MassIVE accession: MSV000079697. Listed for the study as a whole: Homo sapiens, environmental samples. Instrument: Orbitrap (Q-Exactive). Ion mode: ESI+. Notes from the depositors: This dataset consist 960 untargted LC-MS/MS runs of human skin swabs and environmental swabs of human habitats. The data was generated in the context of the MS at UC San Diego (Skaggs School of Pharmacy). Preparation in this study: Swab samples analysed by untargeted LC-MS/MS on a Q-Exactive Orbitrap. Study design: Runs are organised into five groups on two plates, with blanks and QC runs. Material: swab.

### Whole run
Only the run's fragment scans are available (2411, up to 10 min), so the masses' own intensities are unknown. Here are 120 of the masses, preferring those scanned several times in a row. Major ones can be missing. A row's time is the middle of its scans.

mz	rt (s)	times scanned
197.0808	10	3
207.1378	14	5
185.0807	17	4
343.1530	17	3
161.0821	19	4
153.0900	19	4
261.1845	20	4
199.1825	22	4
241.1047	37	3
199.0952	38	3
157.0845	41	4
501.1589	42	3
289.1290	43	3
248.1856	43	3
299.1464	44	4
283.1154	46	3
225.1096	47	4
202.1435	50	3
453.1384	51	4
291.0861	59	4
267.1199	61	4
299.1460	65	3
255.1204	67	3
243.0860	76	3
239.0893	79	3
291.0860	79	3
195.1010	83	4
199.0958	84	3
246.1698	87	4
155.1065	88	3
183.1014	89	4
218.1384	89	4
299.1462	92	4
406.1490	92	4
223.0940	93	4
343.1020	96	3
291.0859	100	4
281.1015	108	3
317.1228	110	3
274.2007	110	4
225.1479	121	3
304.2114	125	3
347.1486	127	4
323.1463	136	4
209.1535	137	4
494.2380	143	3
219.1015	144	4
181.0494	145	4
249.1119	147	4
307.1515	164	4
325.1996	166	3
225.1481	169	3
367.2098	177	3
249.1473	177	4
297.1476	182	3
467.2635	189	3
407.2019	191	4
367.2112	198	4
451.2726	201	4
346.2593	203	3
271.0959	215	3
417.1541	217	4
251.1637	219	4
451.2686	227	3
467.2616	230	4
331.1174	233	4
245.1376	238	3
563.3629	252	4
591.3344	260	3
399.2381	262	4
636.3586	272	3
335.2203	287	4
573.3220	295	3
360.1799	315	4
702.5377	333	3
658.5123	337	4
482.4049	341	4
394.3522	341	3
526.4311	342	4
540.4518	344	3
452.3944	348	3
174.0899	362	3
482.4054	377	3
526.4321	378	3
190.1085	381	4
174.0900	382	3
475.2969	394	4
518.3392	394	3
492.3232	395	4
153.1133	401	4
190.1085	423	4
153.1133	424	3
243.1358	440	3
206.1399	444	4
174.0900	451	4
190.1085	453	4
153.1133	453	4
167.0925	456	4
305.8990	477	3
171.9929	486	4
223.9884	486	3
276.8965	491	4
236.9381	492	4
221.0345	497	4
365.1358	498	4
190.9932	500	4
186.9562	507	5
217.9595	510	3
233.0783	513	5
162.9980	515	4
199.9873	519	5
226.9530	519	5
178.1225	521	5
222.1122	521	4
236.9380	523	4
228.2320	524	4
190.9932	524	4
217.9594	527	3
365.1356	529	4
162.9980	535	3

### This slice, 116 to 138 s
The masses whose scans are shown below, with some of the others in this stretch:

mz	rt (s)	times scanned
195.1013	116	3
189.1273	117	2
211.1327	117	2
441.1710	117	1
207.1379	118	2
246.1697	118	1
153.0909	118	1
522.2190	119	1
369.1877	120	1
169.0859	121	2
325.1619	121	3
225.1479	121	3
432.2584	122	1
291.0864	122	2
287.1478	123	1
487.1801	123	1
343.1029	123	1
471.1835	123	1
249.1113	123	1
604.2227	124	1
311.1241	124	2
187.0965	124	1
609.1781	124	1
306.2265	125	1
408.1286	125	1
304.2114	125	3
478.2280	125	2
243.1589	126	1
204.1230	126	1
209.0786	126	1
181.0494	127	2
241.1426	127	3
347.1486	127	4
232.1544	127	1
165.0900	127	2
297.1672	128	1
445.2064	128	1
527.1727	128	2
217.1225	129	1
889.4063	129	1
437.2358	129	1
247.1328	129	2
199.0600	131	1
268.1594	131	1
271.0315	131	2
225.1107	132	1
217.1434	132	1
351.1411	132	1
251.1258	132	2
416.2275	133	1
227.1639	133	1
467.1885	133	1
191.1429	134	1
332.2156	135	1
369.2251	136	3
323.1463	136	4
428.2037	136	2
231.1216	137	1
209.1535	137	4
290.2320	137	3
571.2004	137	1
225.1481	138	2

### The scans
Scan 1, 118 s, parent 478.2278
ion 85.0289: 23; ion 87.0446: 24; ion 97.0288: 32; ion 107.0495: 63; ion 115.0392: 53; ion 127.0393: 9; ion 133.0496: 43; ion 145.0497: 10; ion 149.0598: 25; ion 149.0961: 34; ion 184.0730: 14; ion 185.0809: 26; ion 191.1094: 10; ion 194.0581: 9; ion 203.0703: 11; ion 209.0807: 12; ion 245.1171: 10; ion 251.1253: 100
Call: Composition C21H36NO11+; not identified further. Class: Fatty Acyls.
Peak formulas, by exact mass: 85.0289 = C4H5O2+; 87.0446 = C4H7O2+; 97.0288 = C5H5O2+; 107.0495 = C7H7O+; 115.0392 = C5H7O3+; 127.0393 = C6H7O3+; 133.0496 = C5H9O4+; 145.0497 = C6H9O4+; 149.0598 = C9H9O2+; 185.0809 = C9H13O4+; 203.0703 = C12H11O3+; 209.0807 = C11H13O4+; 245.1171 = C15H17O3+

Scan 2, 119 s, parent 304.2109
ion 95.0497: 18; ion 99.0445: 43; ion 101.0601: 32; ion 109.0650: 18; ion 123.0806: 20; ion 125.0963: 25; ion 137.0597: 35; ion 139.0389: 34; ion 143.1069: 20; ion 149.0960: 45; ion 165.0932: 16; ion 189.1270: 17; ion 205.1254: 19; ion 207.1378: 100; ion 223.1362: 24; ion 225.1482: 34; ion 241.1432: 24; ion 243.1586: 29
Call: Ion C15H30NO5+, likely [M+NH4]+ of C15H26O5; structure open. A better scan would help confirm this.
Peak formulas, by exact mass: 95.0497 = C6H7O+; 99.0445 = C5H7O2+; 101.0601 = C5H9O2+; 109.0650 = C7H9O+; 137.0597 = C8H9O2+; 139.0389 = C7H7O3+; 143.1069 = C8H15O2+; 189.1270 = C13H17O+; 207.1378 = C13H19O2+; 225.1482 = C13H21O3+; 241.1432 = C13H21O4+; 243.1586 = C13H23O4+ (C2H7NO lost)

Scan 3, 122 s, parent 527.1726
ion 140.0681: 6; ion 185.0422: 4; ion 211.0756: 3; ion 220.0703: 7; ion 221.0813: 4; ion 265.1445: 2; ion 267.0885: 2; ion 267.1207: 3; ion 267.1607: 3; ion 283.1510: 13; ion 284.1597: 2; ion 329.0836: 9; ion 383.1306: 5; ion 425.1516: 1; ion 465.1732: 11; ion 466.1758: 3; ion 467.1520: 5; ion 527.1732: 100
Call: Ion C22H32NaO13+, likely [M+Na]+ of C22H32O13; structure open.
Peak formulas, by exact mass: 185.0422 = C6H10NaO5+; 211.0756 = C14H11O2+; 220.0703 = C10H13NaO4+•; 221.0813 = C12H13O4+; 265.1445 = C15H21O4+; 267.1207 = C12H20NaO5+; 283.1510 = C13H24NaO5+; 329.0836 = C12H18NaO9+; 383.1306 = C16H24NaO9+; 465.1732 = C21H30NaO10+ (CH2O3 lost); 467.1520 = C20H28NaO11+ (C2H4O2 lost); 527.1732 = precursor
Candidates for C22H32O13 [M+Na]+, with the chance of each: COc1cc(CC(O)CO)ccc1OC1OC(COC(=O)CC(C)(O)CC(=O)O)C(O)C(O)C1O (in silico): 0.10; other: 0.90

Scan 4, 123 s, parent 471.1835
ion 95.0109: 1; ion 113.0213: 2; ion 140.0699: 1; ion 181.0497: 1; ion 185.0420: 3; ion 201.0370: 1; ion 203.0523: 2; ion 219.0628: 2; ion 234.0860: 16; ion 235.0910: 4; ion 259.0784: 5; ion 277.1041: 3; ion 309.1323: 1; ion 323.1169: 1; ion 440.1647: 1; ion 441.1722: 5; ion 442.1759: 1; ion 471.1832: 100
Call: Ion C20H32NaO11+, likely [M+Na]+ of C20H32O11; structure open.
Peak formulas, by exact mass: 95.0109 = C3H4NaO2+; 113.0213 = C3H6NaO3+; 181.0497 = C9H9O4+; 185.0420 = C6H10NaO5+; 201.0370 = C6H10NaO6+; 203.0523 = C6H12NaO6+; 219.0628 = C10H12NaO4+; 234.0860 = C11H15NaO4+•; 259.0784 = C9H16NaO7+; 277.1041 = C13H18NaO5+; 309.1323 = C14H22NaO6+; 441.1722 = C19H30NaO10+ (CH2O lost); 471.1832 = precursor
Candidates for C20H32O11 [M+Na]+, with the chance of each: COc1cc(CCCO)cc(OC)c1OC(CO)COC1OC(CO)C(O)C(O)C1O (in silico): 0.19; COc1cc(OC(CO)COC2OC(CO)C(O)C(O)C2O)c(OC)cc1CCCO: 0.13; other: 0.68

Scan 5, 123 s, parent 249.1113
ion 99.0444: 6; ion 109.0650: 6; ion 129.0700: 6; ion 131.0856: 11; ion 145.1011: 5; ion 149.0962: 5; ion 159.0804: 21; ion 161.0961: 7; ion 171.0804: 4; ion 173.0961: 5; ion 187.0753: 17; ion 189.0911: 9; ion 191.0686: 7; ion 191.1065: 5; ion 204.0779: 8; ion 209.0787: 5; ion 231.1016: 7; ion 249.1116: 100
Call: Composition C14H17O4+; not identified further.
Peak formulas, by exact mass: 99.0444 = C5H7O2+; 109.0650 = C7H9O+; 129.0700 = C10H9+; 131.0856 = C10H11+; 145.1011 = C11H13+; 159.0804 = C11H11O+ (C3H6O3 lost); 161.0961 = C11H13O+ (C3H4O3 lost); 171.0804 = C12H11O+ (C2H6O3 lost); 173.0961 = C12H13O+ (C2H4O3 lost); 187.0753 = C12H11O2+ (C2H6O2 lost); 189.0911 = C12H13O2+ (C2H4O2 lost); 191.1065 = C12H15O2+ (C2H2O2 lost); 204.0779 = C12H12O3+•; 231.1016 = C14H15O3+ (H2O lost); 249.1116 = precursor

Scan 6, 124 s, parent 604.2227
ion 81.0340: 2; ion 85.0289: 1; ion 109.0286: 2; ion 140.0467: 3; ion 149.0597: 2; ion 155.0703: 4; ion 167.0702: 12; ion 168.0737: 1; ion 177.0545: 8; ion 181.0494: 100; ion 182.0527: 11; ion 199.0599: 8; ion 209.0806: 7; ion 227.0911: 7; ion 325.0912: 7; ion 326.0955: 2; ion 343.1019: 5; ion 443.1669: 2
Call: Ion C26H38NO15+, likely [M+NH4]+ of C26H34O15; structure open. Class: Tannins.
Peak formulas, by exact mass: 155.0703 = C8H11O3+; 167.0702 = C9H11O3+; 177.0545 = C10H9O3+; 181.0494 = C9H9O4+; 199.0599 = C9H11O5+; 209.0806 = C11H13O4+; 227.0911 = C11H15O5+; 325.0912 = C15H17O8+; 343.1019 = C15H19O9+
Candidates for C26H34O15 [M+NH4]+, with the chance of each: COc1cc(C(=O)OCC2OC(OC(CO)C(O)c3cc(OC)c(O)c(OC)c3)C(O)C(O)C2O)cc(OC)c1O: 0.45; COc1cc(C(=O)OCC2OC(Oc3c(OC)cc(C(O)C(O)CO)cc3OC)C(O)C(O)C2O)cc(OC)c1O (in silico): 0.10; other: 0.45

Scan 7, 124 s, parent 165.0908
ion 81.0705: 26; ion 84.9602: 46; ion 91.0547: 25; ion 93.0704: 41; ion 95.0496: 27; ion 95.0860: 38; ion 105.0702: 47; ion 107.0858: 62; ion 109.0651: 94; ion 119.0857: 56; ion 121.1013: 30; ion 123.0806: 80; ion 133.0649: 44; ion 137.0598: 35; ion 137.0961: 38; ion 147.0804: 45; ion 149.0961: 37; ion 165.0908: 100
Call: Composition C10H13O2+; not identified further.
Peak formulas, by exact mass: 81.0705 = C6H9+ (C4H4O2 lost); 91.0547 = C7H7+ (C3H6O2 lost); 93.0704 = C7H9+ (C3H4O2 lost); 95.0496 = C6H7O+ (C4H6O lost); 95.0860 = C7H11+ (C3H2O2 lost); 105.0702 = C8H9+ (C2H4O2 lost); 107.0858 = C8H11+ (C2H2O2 lost); 109.0651 = C7H9O+ (C3H4O lost); 119.0857 = C9H11+ (CH2O2 lost); 133.0649 = C9H9O+ (CH4O lost); 137.0598 = C8H9O2+ (C2H4 lost); 137.0961 = C9H13O+ (CO lost); 147.0804 = C10H11O+ (H2O lost); 165.0908 = precursor

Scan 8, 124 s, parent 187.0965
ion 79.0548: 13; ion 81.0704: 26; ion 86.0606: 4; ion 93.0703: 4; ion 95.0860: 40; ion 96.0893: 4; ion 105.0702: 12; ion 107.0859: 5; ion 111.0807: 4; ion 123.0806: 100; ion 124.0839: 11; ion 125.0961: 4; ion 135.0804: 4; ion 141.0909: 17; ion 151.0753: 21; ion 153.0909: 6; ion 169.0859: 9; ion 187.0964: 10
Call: Composition C9H15O4+; not identified further.
Peak formulas, by exact mass: 79.0548 = C6H7+; 81.0704 = C6H9+; 95.0860 = C7H11+ (C2H4O4 lost); 105.0702 = C8H9+; 107.0859 = C8H11+ (CH4O4 lost); 111.0807 = C7H11O+ (C2H4O3 lost); 141.0909 = C8H13O2+ (CH2O2 lost); 151.0753 = C9H11O2+ (2 H2O lost); 169.0859 = C9H13O3+ (H2O lost); 187.0964 = precursor

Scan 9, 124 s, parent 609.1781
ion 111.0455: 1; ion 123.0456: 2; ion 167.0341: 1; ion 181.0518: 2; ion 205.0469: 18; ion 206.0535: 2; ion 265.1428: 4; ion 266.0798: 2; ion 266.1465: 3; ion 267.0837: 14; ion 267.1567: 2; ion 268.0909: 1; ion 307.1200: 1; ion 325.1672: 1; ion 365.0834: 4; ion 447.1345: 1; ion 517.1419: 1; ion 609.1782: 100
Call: Elutes with scan 6, and the two masses fit one molecule, C26H34O15, as [M+NH4]+ there and [M+Na]+ here. That would make the ion C26H34NaO15+.
Peak formulas, by exact mass: 205.0469 = C9H10NaO4+; 265.1428 = C15H21O4+; 266.0798 = C13H14O6+•; 267.0837 = C11H16NaO6+; 267.1567 = C13H24NaO4+; 365.0834 = C15H18NaO9+; 447.1345 = C15H27O15+; 609.1782 = precursor
Candidates for C26H34O15 [M+Na]+, with the chance of each: COc1cc(C(=O)OCC2OC(OC(CO)C(O)c3cc(OC)c(O)c(OC)c3)C(O)C(O)C2O)cc(OC)c1O: 0.31; COc1cc(C(=O)OCC2OC(Oc3c(OC)cc(C(O)C(O)CO)cc3OC)C(O)C(O)C2O)cc(OC)c1O (in silico): 0.11; other: 0.58

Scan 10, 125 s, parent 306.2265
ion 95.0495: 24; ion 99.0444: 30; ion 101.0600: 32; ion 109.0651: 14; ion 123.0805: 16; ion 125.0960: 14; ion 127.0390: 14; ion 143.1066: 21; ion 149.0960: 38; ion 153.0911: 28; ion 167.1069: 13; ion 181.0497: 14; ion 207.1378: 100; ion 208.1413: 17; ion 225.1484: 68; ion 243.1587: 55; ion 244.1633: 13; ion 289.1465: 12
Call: Ion C15H32NO5+, likely [M+NH4]+ of C15H28O5; structure open. A better scan would help confirm this.
Peak formulas, by exact mass: 95.0495 = C6H7O+; 99.0444 = C5H7O2+; 101.0600 = C5H9O2+; 109.0651 = C7H9O+; 127.0390 = C6H7O3+; 143.1066 = C8H15O2+; 167.1069 = C10H15O2+; 207.1378 = C13H19O2+; 225.1484 = C13H21O3+; 243.1587 = C13H23O4+

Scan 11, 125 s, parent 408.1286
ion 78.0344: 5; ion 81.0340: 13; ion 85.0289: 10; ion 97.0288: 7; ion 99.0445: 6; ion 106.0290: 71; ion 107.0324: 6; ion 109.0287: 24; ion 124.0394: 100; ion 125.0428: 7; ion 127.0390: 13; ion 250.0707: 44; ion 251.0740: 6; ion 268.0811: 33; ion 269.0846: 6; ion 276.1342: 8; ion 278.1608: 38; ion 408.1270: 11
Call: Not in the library, but it fragments like Poliothrysoside (O=C(OCC1OC(Oc2ccc(O)cc2CO)C(O)C(O)C1O)c1ccccc1) offset by +0.9952 = +N -CH. Ion C19H22NO9+, neutral C19H21NO9. The formula is firmer than the structure.
Peak formulas, by exact mass: 78.0344 = C5H4N+; 81.0340 = C5H5O+; 85.0289 = C4H5O2+; 97.0288 = C5H5O2+; 106.0290 = C6H4NO+; 109.0287 = C6H5O2+; 124.0394 = C6H6NO2+; 127.0390 = C6H7O3+; 250.0707 = C12H12NO5+; 268.0811 = C12H14NO6+; 408.1270 = precursor

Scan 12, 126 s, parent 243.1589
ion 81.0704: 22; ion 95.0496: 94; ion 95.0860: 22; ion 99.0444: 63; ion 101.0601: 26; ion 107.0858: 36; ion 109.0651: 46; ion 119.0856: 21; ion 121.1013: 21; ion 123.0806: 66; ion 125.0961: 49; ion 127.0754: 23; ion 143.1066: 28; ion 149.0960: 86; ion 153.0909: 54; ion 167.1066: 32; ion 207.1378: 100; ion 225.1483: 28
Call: Composition C13H23O4+; not identified further.
Peak formulas, by exact mass: 81.0704 = C6H9+; 95.0496 = C6H7O+; 95.0860 = C7H11+; 99.0444 = C5H7O2+; 101.0601 = C5H9O2+; 107.0858 = C8H11+; 109.0651 = C7H9O+; 119.0856 = C9H11+; 127.0754 = C7H11O2+; 143.1066 = C8H15O2+; 167.1066 = C10H15O2+ (C3H8O2 lost); 207.1378 = C13H19O2+ (2 H2O lost); 225.1483 = C13H21O3+ (H2O lost)

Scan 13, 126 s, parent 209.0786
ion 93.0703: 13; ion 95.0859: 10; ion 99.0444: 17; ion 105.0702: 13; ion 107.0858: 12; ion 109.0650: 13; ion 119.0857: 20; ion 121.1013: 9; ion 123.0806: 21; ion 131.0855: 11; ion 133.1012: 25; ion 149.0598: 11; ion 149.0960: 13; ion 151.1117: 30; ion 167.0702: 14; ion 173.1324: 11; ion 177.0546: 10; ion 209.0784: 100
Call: Low-mass fragments fit 109.0650 C7H9O+, 107.0858 C8H11+, 99.0444 C5H7O2+, 95.0859 C7H11+, 93.0703 C7H9+.

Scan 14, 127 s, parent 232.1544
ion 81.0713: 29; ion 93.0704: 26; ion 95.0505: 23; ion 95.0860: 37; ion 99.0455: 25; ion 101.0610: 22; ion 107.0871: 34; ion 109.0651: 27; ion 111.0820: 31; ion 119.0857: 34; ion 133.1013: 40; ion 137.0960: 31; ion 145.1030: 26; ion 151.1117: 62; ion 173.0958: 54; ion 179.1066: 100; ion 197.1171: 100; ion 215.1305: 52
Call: Ion C11H22NO4+, likely [M+NH4]+ of C11H18O4; structure open.

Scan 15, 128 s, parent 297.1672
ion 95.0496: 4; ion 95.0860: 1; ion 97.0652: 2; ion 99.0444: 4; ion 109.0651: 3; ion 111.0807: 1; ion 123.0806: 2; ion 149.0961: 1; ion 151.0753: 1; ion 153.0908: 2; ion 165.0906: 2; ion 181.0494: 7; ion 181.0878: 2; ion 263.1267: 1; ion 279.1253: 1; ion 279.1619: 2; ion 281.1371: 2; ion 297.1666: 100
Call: Tentative composition C14H26NaO5+.
Peak formulas, by exact mass: 95.0496 = C6H7O+; 95.0860 = C7H11+; 97.0652 = C6H9O+; 99.0444 = C5H7O2+; 109.0651 = C7H9O+; 111.0807 = C7H11O+; 151.0753 = C9H11O2+; 281.1371 = C13H22NaO5+ (CH4 lost); 297.1666 = precursor

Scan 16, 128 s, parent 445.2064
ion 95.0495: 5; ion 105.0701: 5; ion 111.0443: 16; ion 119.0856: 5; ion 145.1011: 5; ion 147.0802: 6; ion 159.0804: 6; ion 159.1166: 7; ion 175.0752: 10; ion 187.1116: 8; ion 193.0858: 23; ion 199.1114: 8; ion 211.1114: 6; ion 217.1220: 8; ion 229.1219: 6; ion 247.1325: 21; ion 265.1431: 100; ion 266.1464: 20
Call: C21H32O10, [M+H]+, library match (level 2). SMILES CC(C=CC1(O)C2(C)COC1(C)CC(OC1OC(CO)C(O)C(O)C1O)C2)=CC(=O)O A positional isomer or stereoisomer could give the same spectrum. Compound class: Lipids and lipid-like molecules > Prenol lipids.
Peak formulas, by exact mass: 95.0495 = C6H7O+; 105.0701 = C8H9+; 111.0443 = C6H7O2+; 119.0856 = C9H11+; 145.1011 = C11H13+; 147.0802 = C10H11O+; 159.0804 = C11H11O+; 159.1166 = C12H15+; 175.0752 = C11H11O2+; 187.1116 = C13H15O+; 193.0858 = C11H13O3+; 199.1114 = C14H15O+; 211.1114 = C15H15O+; 217.1220 = C14H17O2+; 229.1219 = C15H17O2+; 247.1325 = C15H19O3+; 265.1431 = C15H21O4+

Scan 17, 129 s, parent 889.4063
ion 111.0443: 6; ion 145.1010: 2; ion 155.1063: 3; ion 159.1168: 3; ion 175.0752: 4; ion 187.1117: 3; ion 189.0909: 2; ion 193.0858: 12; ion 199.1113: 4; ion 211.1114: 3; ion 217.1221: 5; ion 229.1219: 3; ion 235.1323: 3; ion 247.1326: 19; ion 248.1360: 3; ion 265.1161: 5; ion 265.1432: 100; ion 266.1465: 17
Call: Appears at about the same time as scan 16, and together they fit one molecule, C21H32O10, as [M+H]+ there and [2M+H]+ here. Without that clue: Tentatively dihydrophaseic acid 4-O-glucoside, CC(C=CC1(O)C2(C)COC1(C)CC(OC1OC(CO)C(O)C(O)C1O)C2)=CC(=O)O or a related isomer (C21H32O10, [2M+H]+). This ion alone may not settle the call.
Peak formulas, by exact mass: 111.0443 = C6H7O2+; 193.0858 = C11H13O3+; 199.1113 = C14H15O+; 217.1221 = C14H17O2+; 247.1326 = C15H19O3+; 265.1432 = C15H21O4+

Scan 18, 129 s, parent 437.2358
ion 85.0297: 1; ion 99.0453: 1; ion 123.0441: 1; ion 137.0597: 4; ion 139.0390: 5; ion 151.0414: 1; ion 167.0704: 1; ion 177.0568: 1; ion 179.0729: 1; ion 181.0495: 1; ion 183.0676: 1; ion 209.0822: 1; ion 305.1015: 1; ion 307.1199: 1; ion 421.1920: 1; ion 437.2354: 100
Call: Tentatively Nonaethylene glycol, OCCOCCOCCOCCOCCOCCOCCOCCOCCO (C18H38O10, [M+Na]+). This ion alone may not settle the call.
Peak formulas, by exact mass: 123.0441 = C7H7O2+; 137.0597 = C8H9O2+; 139.0390 = C7H7O3+; 167.0704 = C9H11O3+; 181.0495 = C9H9O4+; 437.2354 = precursor

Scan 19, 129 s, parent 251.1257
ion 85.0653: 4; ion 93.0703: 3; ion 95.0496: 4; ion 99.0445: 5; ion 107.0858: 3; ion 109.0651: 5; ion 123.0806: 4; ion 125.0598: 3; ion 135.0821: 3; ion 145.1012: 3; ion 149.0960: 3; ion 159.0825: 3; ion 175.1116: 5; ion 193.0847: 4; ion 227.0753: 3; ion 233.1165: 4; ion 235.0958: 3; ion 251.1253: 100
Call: Tentative composition C12H20NaO4+. A better scan would help confirm this.
Peak formulas, by exact mass: 85.0653 = C5H9O+; 93.0703 = C7H9+; 95.0496 = C6H7O+; 99.0445 = C5H7O2+; 107.0858 = C8H11+; 109.0651 = C7H9O+; 125.0598 = C7H9O2+; 145.1012 = C11H13+; 175.1116 = C12H15O+; 251.1253 = precursor

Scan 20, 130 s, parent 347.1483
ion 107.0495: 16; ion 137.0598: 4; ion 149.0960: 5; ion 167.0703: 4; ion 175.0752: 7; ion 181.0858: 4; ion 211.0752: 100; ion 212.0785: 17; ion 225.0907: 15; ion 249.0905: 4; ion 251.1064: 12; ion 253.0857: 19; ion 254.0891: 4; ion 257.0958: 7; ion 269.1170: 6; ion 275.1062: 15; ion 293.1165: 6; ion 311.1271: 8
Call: Tentatively Oc1ccc2cc1-c1cc(ccc1O)CC(O)C(O)CC(O)C(O)C2 or a related isomer (C19H22O6, [M+H]+).
Peak formulas, by exact mass: 107.0495 = C7H7O+; 137.0598 = C8H9O2+; 175.0752 = C11H11O2+; 181.0858 = C10H13O3+; 211.0752 = C14H11O2+; 225.0907 = C15H13O2+; 251.1064 = C17H15O2+; 253.0857 = C16H13O3+; 257.0958 = C19H13O+; 269.1170 = C17H17O3+ (C2H6O3 lost); 275.1062 = C19H15O2+; 293.1165 = C19H17O3+ (3 H2O lost); 311.1271 = C19H19O4+ (2 H2O lost)
Candidates for C19H22O6 [M+H]+, with the chance of each: Oc1ccc2cc1-c1cc(ccc1O)CC(O)C(O)CC(O)C(O)C2: 0.35; Oc1ccc2cc1-c1cc(ccc1O)CC(O)C(O)C(O)CC(O)C2: 0.10; other: 0.55

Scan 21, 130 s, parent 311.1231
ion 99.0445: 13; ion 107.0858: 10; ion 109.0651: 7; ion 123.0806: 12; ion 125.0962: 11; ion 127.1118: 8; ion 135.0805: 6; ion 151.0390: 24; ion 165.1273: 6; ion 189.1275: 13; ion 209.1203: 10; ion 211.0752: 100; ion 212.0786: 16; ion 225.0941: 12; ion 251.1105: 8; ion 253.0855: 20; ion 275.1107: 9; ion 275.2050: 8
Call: Low-mass fragments fit 127.1118 C8H15O+, 109.0651 C7H9O+, 107.0858 C8H11+, 99.0445 C5H7O2+. Formula candidates: C14H19N2O6+, score 0.10.

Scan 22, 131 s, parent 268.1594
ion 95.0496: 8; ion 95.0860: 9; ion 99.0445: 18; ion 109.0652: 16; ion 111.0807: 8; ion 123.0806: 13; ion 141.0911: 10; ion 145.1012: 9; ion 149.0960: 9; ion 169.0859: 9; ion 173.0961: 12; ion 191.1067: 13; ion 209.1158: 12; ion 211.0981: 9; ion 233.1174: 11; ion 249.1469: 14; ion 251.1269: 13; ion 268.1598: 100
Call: Low-mass fragments fit 145.1012 C11H13+, 95.0860 C7H11+.

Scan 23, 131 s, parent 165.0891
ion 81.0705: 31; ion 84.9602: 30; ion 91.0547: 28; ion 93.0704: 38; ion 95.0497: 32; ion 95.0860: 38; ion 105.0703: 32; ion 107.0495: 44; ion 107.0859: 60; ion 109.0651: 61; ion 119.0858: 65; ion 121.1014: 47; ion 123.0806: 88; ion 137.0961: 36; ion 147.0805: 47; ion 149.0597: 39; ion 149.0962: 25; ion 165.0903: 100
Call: Low-mass fragments fit 137.0961 C9H13O+, 109.0651 C7H9O+, 107.0495 C7H7O+, 95.0860 C7H11+, 95.0497 C6H7O+, 93.0704 C7H9+, 91.0547 C7H7+, 81.0705 C6H9+. Often a marker: 91.0547 (benzyl or tropylium); isomers are possible.

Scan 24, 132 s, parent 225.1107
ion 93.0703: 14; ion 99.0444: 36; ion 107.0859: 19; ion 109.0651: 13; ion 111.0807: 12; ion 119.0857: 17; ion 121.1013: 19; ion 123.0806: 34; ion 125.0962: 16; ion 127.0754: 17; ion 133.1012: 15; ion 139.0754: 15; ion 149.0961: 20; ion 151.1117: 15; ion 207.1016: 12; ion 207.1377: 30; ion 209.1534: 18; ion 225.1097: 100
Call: Neutral losses: H2O to 207.1016, C2H2O3 to 151.1117. Low-mass fragments fit 151.1117 C10H15O+, 127.0754 C7H11O2+, 119.0857 C9H11+, 111.0807 C7H11O+, 109.0651 C7H9O+, 107.0859 C8H11+, 99.0444 C5H7O2+, 93.0703 C7H9+.

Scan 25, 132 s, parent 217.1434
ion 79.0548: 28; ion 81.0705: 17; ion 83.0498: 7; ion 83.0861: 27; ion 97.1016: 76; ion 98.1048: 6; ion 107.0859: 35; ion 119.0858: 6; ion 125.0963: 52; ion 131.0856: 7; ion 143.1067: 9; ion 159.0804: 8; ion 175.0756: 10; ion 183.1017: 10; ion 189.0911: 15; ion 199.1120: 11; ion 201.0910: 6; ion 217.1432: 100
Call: A weak lead: MG 8:0;O, C11H22O5, [M+H-H2O]+.
Peak formulas, by exact mass: 79.0548 = C6H7+; 81.0705 = C6H9+; 83.0498 = C5H7O+; 83.0861 = C6H11+; 97.1016 = C7H13+; 107.0859 = C8H11+; 119.0858 = C9H11+; 131.0856 = C10H11+; 143.1067 = C8H15O2+ (C3H6O2 lost); 183.1017 = C10H15O3+; 217.1432 = precursor

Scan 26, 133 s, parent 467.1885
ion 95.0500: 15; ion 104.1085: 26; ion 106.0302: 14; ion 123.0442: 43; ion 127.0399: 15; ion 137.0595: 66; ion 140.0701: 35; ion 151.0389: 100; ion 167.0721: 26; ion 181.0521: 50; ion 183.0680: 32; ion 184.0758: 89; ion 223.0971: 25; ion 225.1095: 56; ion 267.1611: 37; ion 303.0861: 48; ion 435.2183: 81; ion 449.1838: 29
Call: Appears at about the same time as scan 16, and together they fit one molecule, C21H32O10, as [M+H]+ there and [M+Na]+ here. From this scan alone: Low-mass fragments fit 123.0442 C7H7O2+.

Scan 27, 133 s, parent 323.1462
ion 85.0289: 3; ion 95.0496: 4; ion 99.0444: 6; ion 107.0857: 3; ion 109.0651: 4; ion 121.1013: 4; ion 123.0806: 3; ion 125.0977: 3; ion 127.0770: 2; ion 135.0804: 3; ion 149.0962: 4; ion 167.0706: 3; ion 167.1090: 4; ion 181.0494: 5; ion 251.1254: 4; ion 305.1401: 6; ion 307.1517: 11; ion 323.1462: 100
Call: Composition C15H24NaO6+; not identified further. A better scan would help confirm this.
Peak formulas, by exact mass: 85.0289 = C4H5O2+; 95.0496 = C6H7O+; 99.0444 = C5H7O2+; 107.0857 = C8H11+; 109.0651 = C7H9O+; 167.0706 = C9H11O3+; 181.0494 = C9H9O4+; 251.1254 = C12H20NaO4+ (C3H4O2 lost); 323.1462 = precursor

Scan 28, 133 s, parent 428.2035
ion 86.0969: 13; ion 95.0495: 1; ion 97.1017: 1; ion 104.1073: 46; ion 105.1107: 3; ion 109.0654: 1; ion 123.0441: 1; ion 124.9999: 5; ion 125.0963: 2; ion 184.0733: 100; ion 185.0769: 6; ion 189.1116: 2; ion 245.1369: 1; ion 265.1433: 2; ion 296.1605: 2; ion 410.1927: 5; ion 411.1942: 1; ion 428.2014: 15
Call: Likely the lipid LPC 9:1;O2 (C17H34NO9P, [M+H]+).
Peak formulas, by exact mass: 86.0969 = C5H12N+; 104.1073 = C5H14NO+; 124.9999 = C2H6O4P+; 184.0733 = C5H15NO4P+; 410.1927 = C17H33NO8P+ (H2O lost); 428.2014 = precursor

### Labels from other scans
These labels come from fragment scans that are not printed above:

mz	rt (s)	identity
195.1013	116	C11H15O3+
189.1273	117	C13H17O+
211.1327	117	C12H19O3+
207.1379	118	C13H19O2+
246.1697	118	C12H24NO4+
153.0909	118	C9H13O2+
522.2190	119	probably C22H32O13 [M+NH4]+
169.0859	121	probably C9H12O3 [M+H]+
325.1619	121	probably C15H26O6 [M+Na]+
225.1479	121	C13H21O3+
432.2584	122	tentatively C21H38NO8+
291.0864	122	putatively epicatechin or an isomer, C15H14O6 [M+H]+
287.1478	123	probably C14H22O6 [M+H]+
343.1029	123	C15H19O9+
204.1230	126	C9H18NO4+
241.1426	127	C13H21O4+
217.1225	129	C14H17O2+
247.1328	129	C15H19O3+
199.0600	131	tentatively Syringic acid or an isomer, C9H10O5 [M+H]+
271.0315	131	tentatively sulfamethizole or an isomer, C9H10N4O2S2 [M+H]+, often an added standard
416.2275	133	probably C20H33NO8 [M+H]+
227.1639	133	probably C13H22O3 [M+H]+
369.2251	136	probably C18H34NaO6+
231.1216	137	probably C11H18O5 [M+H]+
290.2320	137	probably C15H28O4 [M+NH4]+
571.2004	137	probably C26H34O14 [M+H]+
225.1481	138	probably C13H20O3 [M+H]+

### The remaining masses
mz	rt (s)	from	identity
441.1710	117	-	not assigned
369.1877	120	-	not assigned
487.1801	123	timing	probably [M+H-H2O]+ of the molecule that gives 522.2190 (C22H32O13)
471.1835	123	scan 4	probably C20H32O11 [M+Na]+
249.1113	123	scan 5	C14H17O4+
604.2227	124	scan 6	probably C26H34O15 [M+NH4]+
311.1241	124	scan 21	not assigned
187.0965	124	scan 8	C9H15O4+
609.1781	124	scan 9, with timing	probably [M+Na]+ of the molecule that gives 604.2227 (C26H34O15)
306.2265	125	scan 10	probably C15H28O5 [M+NH4]+
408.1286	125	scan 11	C19H22NO9+
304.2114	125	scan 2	probably C15H26O5 [M+NH4]+
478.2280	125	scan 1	C21H36NO11+
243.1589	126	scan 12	C13H23O4+
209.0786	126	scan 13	not assigned
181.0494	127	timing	probably [M+H-H2O]+ of the molecule that gives 199.0600 (tentatively Syringic acid or an isomer)
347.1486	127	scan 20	tentatively Oc1ccc2cc1-c1cc(ccc1O)CC(O)C(O)CC(O)C(O)C2 or an isomer, C19H22O6 [M+H]+
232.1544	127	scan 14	probably C11H18O4 [M+NH4]+
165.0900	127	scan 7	C10H13O2+
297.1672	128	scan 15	tentatively C14H26NaO5+
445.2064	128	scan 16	putatively CC(C=CC1(O)C2(C)COC1(C)CC(OC1OC(CO)C(O)C(O)C1O)C2)=CC(=O)O or an isomer, C21H32O10 [M+H]+
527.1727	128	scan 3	probably C22H32O13 [M+Na]+
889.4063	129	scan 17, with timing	tentatively dihydrophaseic acid 4-O-glucoside or an isomer, C21H32O10 [2M+H]+, though it may just be [2M+H]+ of the molecule that gives 445.2064 (C21H32O10)
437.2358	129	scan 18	tentatively Nonaethylene glycol, C18H38O10 [M+Na]+, usually a lab contaminant
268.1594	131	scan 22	not assigned
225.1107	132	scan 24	not assigned
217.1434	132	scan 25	tentatively MG 8:0;O, C11H22O5 [M+H-H2O]+
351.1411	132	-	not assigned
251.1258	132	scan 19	tentatively C12H20NaO4+
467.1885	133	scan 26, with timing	probably [M+Na]+ of the molecule that gives 445.2064 (C21H32O10)
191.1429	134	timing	probably [M+H-2H2O]+ of the molecule that gives 227.1639 (C13H22O3)
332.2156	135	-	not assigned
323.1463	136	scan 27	probably C15H24NaO6+
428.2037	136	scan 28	likely LPC 9:1;O2, C17H34NO9P [M+H]+
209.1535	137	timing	probably [M+H-H2O]+ of the molecule that gives 227.1639 (C13H22O3)

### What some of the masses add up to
- At 119 s, 2 masses probably come from one molecule, C22H32O13: 522.2190 [M+NH4]+ and 487.1801 [M+H-H2O]+.
- At 124 s, 2 masses probably come from one molecule, C26H34O15: 604.2227 [M+NH4]+ and 609.1781 [M+Na]+.
- At 128 s, 2 masses probably come from one molecule, putatively CC(C=CC1(O)C2(C)COC1(C)CC(OC1OC(CO)C(O)C(O)C1O)C2)=CC(=O)O or an isomer (C21H32O10): 445.2064 [M+H]+ and 467.1885 [M+Na]+.
- At 131 s, 2 masses probably come from one molecule, tentatively Syringic acid or an isomer (C9H10O5): 199.0600 [M+H]+ and 181.0494 [M+H-H2O]+.
- At 133 s, 3 masses probably come from one molecule, C13H22O3: 227.1639 [M+H]+, 209.1535 [M+H-H2O]+ and 191.1429 [M+H-2H2O]+.